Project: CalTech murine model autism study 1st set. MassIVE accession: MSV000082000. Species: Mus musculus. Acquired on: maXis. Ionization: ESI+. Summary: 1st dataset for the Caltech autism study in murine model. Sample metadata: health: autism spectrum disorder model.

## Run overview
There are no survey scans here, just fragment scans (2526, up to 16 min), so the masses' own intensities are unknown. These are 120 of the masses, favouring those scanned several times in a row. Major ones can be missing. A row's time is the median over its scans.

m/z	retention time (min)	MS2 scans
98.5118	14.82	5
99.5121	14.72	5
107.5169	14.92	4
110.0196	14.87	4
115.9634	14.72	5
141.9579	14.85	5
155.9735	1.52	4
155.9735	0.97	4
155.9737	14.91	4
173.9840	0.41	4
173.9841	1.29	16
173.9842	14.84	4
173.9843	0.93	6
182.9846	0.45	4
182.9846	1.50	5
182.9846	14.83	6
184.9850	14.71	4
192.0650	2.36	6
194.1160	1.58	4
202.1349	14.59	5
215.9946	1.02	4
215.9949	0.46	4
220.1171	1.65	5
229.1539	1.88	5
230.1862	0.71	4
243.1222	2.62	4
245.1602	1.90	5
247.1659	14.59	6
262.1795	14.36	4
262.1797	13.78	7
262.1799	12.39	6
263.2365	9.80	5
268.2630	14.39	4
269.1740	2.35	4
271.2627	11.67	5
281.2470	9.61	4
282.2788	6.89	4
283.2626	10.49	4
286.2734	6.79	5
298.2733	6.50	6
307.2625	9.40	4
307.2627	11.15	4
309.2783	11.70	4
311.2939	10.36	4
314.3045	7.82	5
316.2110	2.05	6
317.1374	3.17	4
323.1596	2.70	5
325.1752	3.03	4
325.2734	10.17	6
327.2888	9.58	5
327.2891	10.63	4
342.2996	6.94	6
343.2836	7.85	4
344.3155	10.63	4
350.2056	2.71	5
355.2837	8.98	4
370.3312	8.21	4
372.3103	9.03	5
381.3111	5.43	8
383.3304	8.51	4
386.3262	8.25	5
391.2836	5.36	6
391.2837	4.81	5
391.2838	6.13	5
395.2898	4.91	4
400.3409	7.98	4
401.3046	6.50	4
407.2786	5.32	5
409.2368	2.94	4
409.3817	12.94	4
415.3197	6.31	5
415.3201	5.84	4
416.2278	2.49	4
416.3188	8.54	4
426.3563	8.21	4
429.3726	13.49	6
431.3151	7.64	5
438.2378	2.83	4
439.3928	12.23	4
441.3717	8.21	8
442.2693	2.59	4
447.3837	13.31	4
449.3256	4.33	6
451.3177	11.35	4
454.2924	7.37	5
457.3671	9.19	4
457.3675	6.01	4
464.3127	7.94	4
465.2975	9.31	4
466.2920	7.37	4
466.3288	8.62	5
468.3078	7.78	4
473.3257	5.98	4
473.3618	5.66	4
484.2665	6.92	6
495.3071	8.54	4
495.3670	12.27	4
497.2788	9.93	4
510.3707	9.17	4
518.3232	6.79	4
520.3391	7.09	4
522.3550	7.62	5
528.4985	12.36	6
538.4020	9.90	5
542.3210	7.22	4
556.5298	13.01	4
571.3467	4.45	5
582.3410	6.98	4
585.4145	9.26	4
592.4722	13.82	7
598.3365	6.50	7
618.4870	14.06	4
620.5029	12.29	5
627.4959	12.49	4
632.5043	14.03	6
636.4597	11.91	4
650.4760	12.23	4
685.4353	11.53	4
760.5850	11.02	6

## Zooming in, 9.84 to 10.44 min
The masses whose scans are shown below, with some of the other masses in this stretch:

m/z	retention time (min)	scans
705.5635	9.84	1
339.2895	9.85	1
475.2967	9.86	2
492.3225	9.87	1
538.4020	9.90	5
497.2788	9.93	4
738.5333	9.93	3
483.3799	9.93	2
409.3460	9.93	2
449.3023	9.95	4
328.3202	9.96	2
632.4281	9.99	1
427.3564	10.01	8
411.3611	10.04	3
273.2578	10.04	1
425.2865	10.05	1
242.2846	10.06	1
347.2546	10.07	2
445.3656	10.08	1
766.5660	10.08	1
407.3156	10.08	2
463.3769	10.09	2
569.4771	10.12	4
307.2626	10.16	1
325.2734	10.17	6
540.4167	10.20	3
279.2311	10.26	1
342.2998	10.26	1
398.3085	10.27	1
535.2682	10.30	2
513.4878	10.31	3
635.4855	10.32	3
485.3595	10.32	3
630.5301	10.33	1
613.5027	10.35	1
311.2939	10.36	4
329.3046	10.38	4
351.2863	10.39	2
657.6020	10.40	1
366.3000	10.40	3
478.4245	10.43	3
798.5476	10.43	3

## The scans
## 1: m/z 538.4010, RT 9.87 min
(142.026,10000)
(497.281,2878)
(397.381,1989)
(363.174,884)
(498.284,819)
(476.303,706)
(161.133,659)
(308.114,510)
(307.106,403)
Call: Precursor loses C2H8NO4P to 397.381. Small ions: 161.133 C12H17+. Formula candidates: C31H57NO4P+, score 0.27. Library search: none.

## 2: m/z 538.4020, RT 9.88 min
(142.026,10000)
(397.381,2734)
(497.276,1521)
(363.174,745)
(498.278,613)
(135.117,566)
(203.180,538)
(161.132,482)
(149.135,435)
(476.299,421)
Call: Likely formula C31H56NO4P ([M+H]+, ion C31H57NO4P+). Class: Steroids and steroid derivatives.
Peak formulas, by exact mass:
  135.117: C10H15+
  142.026: C2H9NO4P+
  161.132: C12H17+
  203.180: C15H23+
  397.381: C29H49+ (loss of C2H8NO4P)

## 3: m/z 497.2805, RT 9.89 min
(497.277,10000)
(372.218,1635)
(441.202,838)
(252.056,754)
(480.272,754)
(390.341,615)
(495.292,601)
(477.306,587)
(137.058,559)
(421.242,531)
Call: Best ion formula, uncertain: C28H43NaO4P+. This ion alone may not settle the call.

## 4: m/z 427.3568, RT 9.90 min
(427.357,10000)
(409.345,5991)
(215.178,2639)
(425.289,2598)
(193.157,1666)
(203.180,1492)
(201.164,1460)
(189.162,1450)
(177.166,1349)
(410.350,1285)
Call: Composition C29H47O2+; not identified further. This scan alone may not settle the call.
Peak formulas, by exact mass:
  201.164: C15H21+
  215.178: C16H23+
  409.345: C29H45O+ (loss of H2O)
  427.357: C29H47O2+ (precursor)

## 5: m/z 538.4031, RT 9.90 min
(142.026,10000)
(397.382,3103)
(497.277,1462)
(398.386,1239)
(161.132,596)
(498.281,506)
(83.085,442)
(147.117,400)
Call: Likely formula C31H56NO4P ([M+H]+, ion C31H57NO4P+). Class: Steroids and steroid derivatives.
Peak formulas, by exact mass:
  83.085: C6H11+
  142.026: C2H9NO4P+
  147.117: C11H15+
  161.132: C12H17+
  397.382: C29H49+ (loss of C2H8NO4P)

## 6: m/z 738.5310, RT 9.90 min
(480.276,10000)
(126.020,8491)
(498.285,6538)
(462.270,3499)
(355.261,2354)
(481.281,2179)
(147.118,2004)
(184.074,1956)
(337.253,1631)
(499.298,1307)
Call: Formula: undetermined. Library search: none.

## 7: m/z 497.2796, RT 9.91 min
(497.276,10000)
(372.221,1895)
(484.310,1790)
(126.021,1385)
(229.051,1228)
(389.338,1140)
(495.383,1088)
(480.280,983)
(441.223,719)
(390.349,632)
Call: Composition C28H43NaO4P+; not identified further. This ion alone may not settle the call.

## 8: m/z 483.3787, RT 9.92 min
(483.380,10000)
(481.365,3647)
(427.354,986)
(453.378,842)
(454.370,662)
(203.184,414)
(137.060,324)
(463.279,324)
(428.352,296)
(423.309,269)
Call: Small ions: 137.060 C8H9O2+. Formula candidates: C27H51N2O5+, score 0.20. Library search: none.

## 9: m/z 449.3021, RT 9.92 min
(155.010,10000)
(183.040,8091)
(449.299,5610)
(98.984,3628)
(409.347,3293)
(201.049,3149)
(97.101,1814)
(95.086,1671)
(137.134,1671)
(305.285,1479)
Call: Best ion formula, uncertain: C23H46O6P+.

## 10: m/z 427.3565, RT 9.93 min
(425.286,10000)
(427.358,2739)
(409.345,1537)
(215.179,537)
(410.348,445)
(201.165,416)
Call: Composition C29H47O2+; not identified further. Much of the strong signal is not assigned to this ion.

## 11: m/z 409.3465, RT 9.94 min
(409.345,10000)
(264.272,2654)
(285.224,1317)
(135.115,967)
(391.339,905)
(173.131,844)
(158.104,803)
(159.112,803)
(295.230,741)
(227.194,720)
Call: Small ions: 173.131 C13H17+. Formula: undetermined. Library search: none.

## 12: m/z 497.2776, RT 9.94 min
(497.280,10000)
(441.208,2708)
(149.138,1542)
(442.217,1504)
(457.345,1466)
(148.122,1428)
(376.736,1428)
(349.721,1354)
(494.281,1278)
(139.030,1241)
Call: Composition C28H43NaO4P+; not identified further. This ion alone may not settle the call.

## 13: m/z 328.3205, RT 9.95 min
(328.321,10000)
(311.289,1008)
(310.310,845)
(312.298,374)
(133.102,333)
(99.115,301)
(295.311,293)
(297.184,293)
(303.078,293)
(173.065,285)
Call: Composition C20H42NO2+; not identified further.

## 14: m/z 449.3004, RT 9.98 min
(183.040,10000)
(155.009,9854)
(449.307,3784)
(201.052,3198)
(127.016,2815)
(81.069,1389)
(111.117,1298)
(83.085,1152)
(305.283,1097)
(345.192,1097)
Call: Small ions: 111.117 C8H15+, 83.085 C6H11+. Formula: undetermined. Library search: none.

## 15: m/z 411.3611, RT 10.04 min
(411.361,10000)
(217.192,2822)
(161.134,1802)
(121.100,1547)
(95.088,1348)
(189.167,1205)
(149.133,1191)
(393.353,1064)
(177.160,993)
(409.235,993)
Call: Composition C29H47O+; not identified further.

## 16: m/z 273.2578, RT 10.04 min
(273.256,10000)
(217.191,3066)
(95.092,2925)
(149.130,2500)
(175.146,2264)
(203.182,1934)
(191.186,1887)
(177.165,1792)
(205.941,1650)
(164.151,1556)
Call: Best ion formula, uncertain: C20H33+. Much of the strong signal is not assigned to this ion.

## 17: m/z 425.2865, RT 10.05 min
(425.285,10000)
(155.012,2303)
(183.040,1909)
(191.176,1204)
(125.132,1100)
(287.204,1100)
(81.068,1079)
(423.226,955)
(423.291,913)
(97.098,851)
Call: Best ion formula, uncertain: C22H42NaO6+. This ion alone may not settle the call.

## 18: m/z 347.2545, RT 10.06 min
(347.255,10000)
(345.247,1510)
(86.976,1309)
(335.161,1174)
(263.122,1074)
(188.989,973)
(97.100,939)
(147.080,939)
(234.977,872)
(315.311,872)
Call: Best ion formula, uncertain: C20H36NaO3+. This ion alone may not settle the call.

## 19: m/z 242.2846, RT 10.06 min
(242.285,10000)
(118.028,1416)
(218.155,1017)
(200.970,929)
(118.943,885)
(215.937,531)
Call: Best ion formula, uncertain: C16H36N+.

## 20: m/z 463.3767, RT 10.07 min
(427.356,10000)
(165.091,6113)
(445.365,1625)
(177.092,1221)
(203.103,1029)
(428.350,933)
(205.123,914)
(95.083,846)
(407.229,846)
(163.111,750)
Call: Likely formula C29H50O4 ([M+H]+, ion C29H51O4+).
Peak formulas, by exact mass:
  163.111: C11H15O+
  165.091: C10H13O2+
  427.356: C29H47O2+ (loss of 2 H2O)
  445.365: C29H49O3+ (loss of H2O)

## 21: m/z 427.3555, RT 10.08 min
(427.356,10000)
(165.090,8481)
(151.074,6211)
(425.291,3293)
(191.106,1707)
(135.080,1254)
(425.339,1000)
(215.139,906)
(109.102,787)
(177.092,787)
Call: Likely formula C29H46O2 ([M+H]+, ion C29H47O2+).
Peak formulas, by exact mass:
  135.080: C9H11O+
  151.074: C9H11O2+
  165.090: C10H13O2+
  191.106: C12H15O2+
  427.356: C29H47O2+ (precursor)
Structure candidates for C29H46O2 [M+H]+, most likely first:
  CC(C)=CCCC(C)=CCCC(C)CCCC1(C)CCc2c(C)c(O)c(C)c(C)c2O1 (0.21)
  CCCCCC=CCC=CCCCCCCCC1(C)CCc2cc(O)c(C)c(C)c2O1 (0.16)
  Cc1c(C)c2c(c(C)c1O)CCC(C)(CCCC(C)CC=CC(C)C=CCC(C)C)O2 (0.07)
  C=CC(C(C)CCC=C(C)CCCC(C)C)C1(C)CCc2c(C)c(O)c(C)c(C)c2O1 (0.04)
  none of these (0.52)

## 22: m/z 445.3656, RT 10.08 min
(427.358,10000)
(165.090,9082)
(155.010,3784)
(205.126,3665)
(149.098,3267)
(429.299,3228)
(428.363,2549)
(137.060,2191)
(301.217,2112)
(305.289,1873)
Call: Best ion formula, uncertain: C29H49O3+. Much of the strong signal is not assigned to this ion.

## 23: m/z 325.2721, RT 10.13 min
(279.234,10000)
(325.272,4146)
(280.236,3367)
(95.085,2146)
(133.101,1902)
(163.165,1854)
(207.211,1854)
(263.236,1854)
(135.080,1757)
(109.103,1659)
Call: Best ion formula, uncertain: C20H37O3+. This scan alone may not settle the call.

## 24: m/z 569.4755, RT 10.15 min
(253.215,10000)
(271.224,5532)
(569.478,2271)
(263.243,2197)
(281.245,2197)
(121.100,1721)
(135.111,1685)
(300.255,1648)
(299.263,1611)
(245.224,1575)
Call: Small ions: 121.100 C9H13+. Formula: undetermined. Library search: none.

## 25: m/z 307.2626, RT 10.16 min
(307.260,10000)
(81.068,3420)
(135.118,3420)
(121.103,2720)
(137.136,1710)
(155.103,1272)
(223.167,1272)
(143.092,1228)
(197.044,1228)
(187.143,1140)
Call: Formula: undetermined. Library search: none.

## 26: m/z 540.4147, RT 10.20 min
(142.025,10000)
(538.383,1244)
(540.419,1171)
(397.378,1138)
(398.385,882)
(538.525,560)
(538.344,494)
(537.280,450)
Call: Formula candidates: C33H54N3O3+, score 0.09. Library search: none.

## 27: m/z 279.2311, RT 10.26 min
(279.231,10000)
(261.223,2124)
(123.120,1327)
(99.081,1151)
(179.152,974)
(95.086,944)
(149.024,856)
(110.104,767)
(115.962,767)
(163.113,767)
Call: Likely formula C18H30O2 ([M+H]+, ion C18H31O2+).

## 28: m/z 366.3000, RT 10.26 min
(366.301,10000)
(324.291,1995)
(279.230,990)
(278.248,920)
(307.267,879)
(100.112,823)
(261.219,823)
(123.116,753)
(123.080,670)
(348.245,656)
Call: Best ion formula, uncertain: C22H40NO3+.

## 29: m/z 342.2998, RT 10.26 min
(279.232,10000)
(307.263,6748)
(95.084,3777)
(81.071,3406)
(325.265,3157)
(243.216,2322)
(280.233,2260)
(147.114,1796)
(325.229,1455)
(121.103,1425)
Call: Composition C20H40NO3+; not identified further.
Peak formulas, by exact mass:
  95.084: C7H11+
  279.232: C18H31O2+
  307.263: C20H35O2+ (loss of H2O + NH3)

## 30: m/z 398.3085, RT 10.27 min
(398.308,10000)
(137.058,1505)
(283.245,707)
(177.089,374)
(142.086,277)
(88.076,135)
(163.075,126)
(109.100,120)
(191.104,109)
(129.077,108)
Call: Small ions: 142.086 C7H12NO2+, 88.076 C4H10NO+. Formula: undetermined. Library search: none.

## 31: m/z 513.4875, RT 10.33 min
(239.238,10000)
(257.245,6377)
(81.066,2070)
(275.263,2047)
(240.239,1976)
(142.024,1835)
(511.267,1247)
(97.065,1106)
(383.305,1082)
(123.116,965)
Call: Best ion formula, uncertain: C32H65O4+. Much of the strong signal is not assigned to this ion.

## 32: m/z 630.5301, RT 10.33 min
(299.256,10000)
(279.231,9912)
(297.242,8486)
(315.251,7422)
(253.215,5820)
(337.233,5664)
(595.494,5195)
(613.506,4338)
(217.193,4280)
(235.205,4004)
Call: Best ion formula, uncertain: C36H72NO7+.
Peak formulas, by exact mass:
  217.193: C16H25+
  235.205: C16H27O+
  253.215: C16H29O2+
  279.231: C18H31O2+
  297.242: C18H33O3+
  299.256: C18H35O3+
  315.251: C18H35O4+
  595.494: C36H67O6+ (loss of H2O + NH3)
  613.506: C36H69O7+ (loss of NH3)

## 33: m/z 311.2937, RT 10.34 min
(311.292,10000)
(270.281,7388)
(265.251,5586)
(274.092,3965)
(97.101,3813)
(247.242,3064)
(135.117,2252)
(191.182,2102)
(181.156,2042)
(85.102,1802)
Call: Composition C20H39O2+; not identified further.

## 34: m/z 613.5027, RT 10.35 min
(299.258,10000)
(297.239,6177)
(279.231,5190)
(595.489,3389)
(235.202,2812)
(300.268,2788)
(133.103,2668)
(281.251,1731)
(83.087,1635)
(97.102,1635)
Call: Best ion formula, uncertain: C36H69O7+. This ion alone may not settle the call.

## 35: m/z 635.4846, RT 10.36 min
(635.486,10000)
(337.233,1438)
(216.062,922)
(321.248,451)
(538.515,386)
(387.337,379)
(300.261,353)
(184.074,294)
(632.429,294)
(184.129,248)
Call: Best ion formula, uncertain: C36H68NaO7+.

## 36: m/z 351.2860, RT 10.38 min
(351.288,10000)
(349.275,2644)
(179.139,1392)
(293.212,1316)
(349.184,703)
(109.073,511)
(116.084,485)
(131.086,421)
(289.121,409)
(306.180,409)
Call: Composition C20H40NaO3+; not identified further. This ion alone may not settle the call.

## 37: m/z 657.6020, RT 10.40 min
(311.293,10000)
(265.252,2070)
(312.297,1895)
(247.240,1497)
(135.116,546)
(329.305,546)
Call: Composition C40H81O6+; not identified further.
Peak formulas, by exact mass:
  135.116: C10H15+
  247.240: C18H31+
  265.252: C18H33O+
  311.293: C20H39O2+
  329.305: C20H41O3+

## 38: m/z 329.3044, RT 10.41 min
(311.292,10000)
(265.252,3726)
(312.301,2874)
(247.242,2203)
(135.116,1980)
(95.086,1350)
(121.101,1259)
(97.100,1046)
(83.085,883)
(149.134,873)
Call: Likely formula C20H40O3 ([M+H]+, ion C20H41O3+).
Peak formulas, by exact mass:
  83.085: C6H11+
  95.086: C7H11+
  121.101: C9H13+
  135.116: C10H15+
  247.242: C18H31+
  265.252: C18H33O+
  311.292: C20H39O2+ (loss of H2O)
Structure candidates for C20H40O3 [M+H]+, most likely first:
  ethyl 12-hydroxyoctadecanoate, CCCCCCC(O)CCCCCCCCCCC(=O)OCC (0.09)
  ethyl 10-hydroxyoctadecanoate, CCCCCCCCC(O)CCCCCCCCC(=O)OCC (0.07)
  ethyl 9-hydroxyoctadecanoate, CCCCCCCCCC(O)CCCCCCCC(=O)OCC (0.06)
  none of these (0.78)

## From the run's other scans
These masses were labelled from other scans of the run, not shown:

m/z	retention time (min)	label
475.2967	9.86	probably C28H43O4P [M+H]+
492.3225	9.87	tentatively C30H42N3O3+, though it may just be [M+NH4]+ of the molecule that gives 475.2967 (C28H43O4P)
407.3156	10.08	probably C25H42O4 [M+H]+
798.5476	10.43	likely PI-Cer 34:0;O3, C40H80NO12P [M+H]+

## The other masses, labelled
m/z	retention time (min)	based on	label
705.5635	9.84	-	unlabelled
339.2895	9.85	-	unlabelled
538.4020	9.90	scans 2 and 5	probably C31H56NO4P [M+H]+
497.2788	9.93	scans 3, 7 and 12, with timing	probably [M+Na]+ of the molecule that gives 475.2967 (C28H43O4P)
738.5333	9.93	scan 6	unlabelled
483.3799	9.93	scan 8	unlabelled
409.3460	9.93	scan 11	unlabelled
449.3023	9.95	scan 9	tentatively C23H46O6P+
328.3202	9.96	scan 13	probably C20H42NO2+
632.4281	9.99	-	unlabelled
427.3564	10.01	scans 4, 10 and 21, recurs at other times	probably C29H46O2 [M+H]+ (perhaps background, or a peak's tail)
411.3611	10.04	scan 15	probably C29H47O+
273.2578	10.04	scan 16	tentatively C20H33+ (the spectrum may be mixed)
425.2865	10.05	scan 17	tentatively C22H42NaO6+
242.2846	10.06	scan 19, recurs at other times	tentatively C16H36N+ (perhaps background, or a peak's tail)
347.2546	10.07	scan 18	tentatively C20H36NaO3+
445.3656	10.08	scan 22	tentatively C29H49O3+ (the spectrum may be mixed)
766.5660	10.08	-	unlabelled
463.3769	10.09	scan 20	probably C29H50O4 [M+H]+
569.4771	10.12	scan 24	unlabelled
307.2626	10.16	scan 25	unlabelled
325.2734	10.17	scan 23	tentatively C20H37O3+
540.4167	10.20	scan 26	unlabelled
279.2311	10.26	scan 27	probably C18H30O2 [M+H]+
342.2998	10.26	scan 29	C20H40NO3+
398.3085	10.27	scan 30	unlabelled
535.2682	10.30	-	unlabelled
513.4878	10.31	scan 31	tentatively C32H65O4+ (the spectrum may be mixed)
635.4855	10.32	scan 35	tentatively C36H68NaO7+
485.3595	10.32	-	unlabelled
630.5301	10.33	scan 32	tentatively C36H72NO7+
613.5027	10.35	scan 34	tentatively C36H69O7+
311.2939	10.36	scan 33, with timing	probably [M+H-H2O]+ of the molecule that gives 329.3046 (C20H40O3)
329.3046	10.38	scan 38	probably C20H40O3 [M+H]+
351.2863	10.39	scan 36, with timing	probably [M+Na]+ of the molecule that gives 329.3046 (C20H40O3)
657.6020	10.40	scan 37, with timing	probably [2M+H]+ of the molecule that gives 329.3046 (C20H40O3)
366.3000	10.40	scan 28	tentatively C22H40NO3+
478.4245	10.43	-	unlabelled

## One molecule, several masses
- At 9.86 min, 2 masses probably come from one molecule, C28H43O4P: 475.2967 [M+H]+ and 497.2788 [M+Na]+.
- At 10.38 min, 4 masses probably come from one molecule, C20H40O3: 329.3046 [M+H]+, 351.2863 [M+Na]+, 311.2939 [M+H-H2O]+ and 657.6020 [2M+H]+.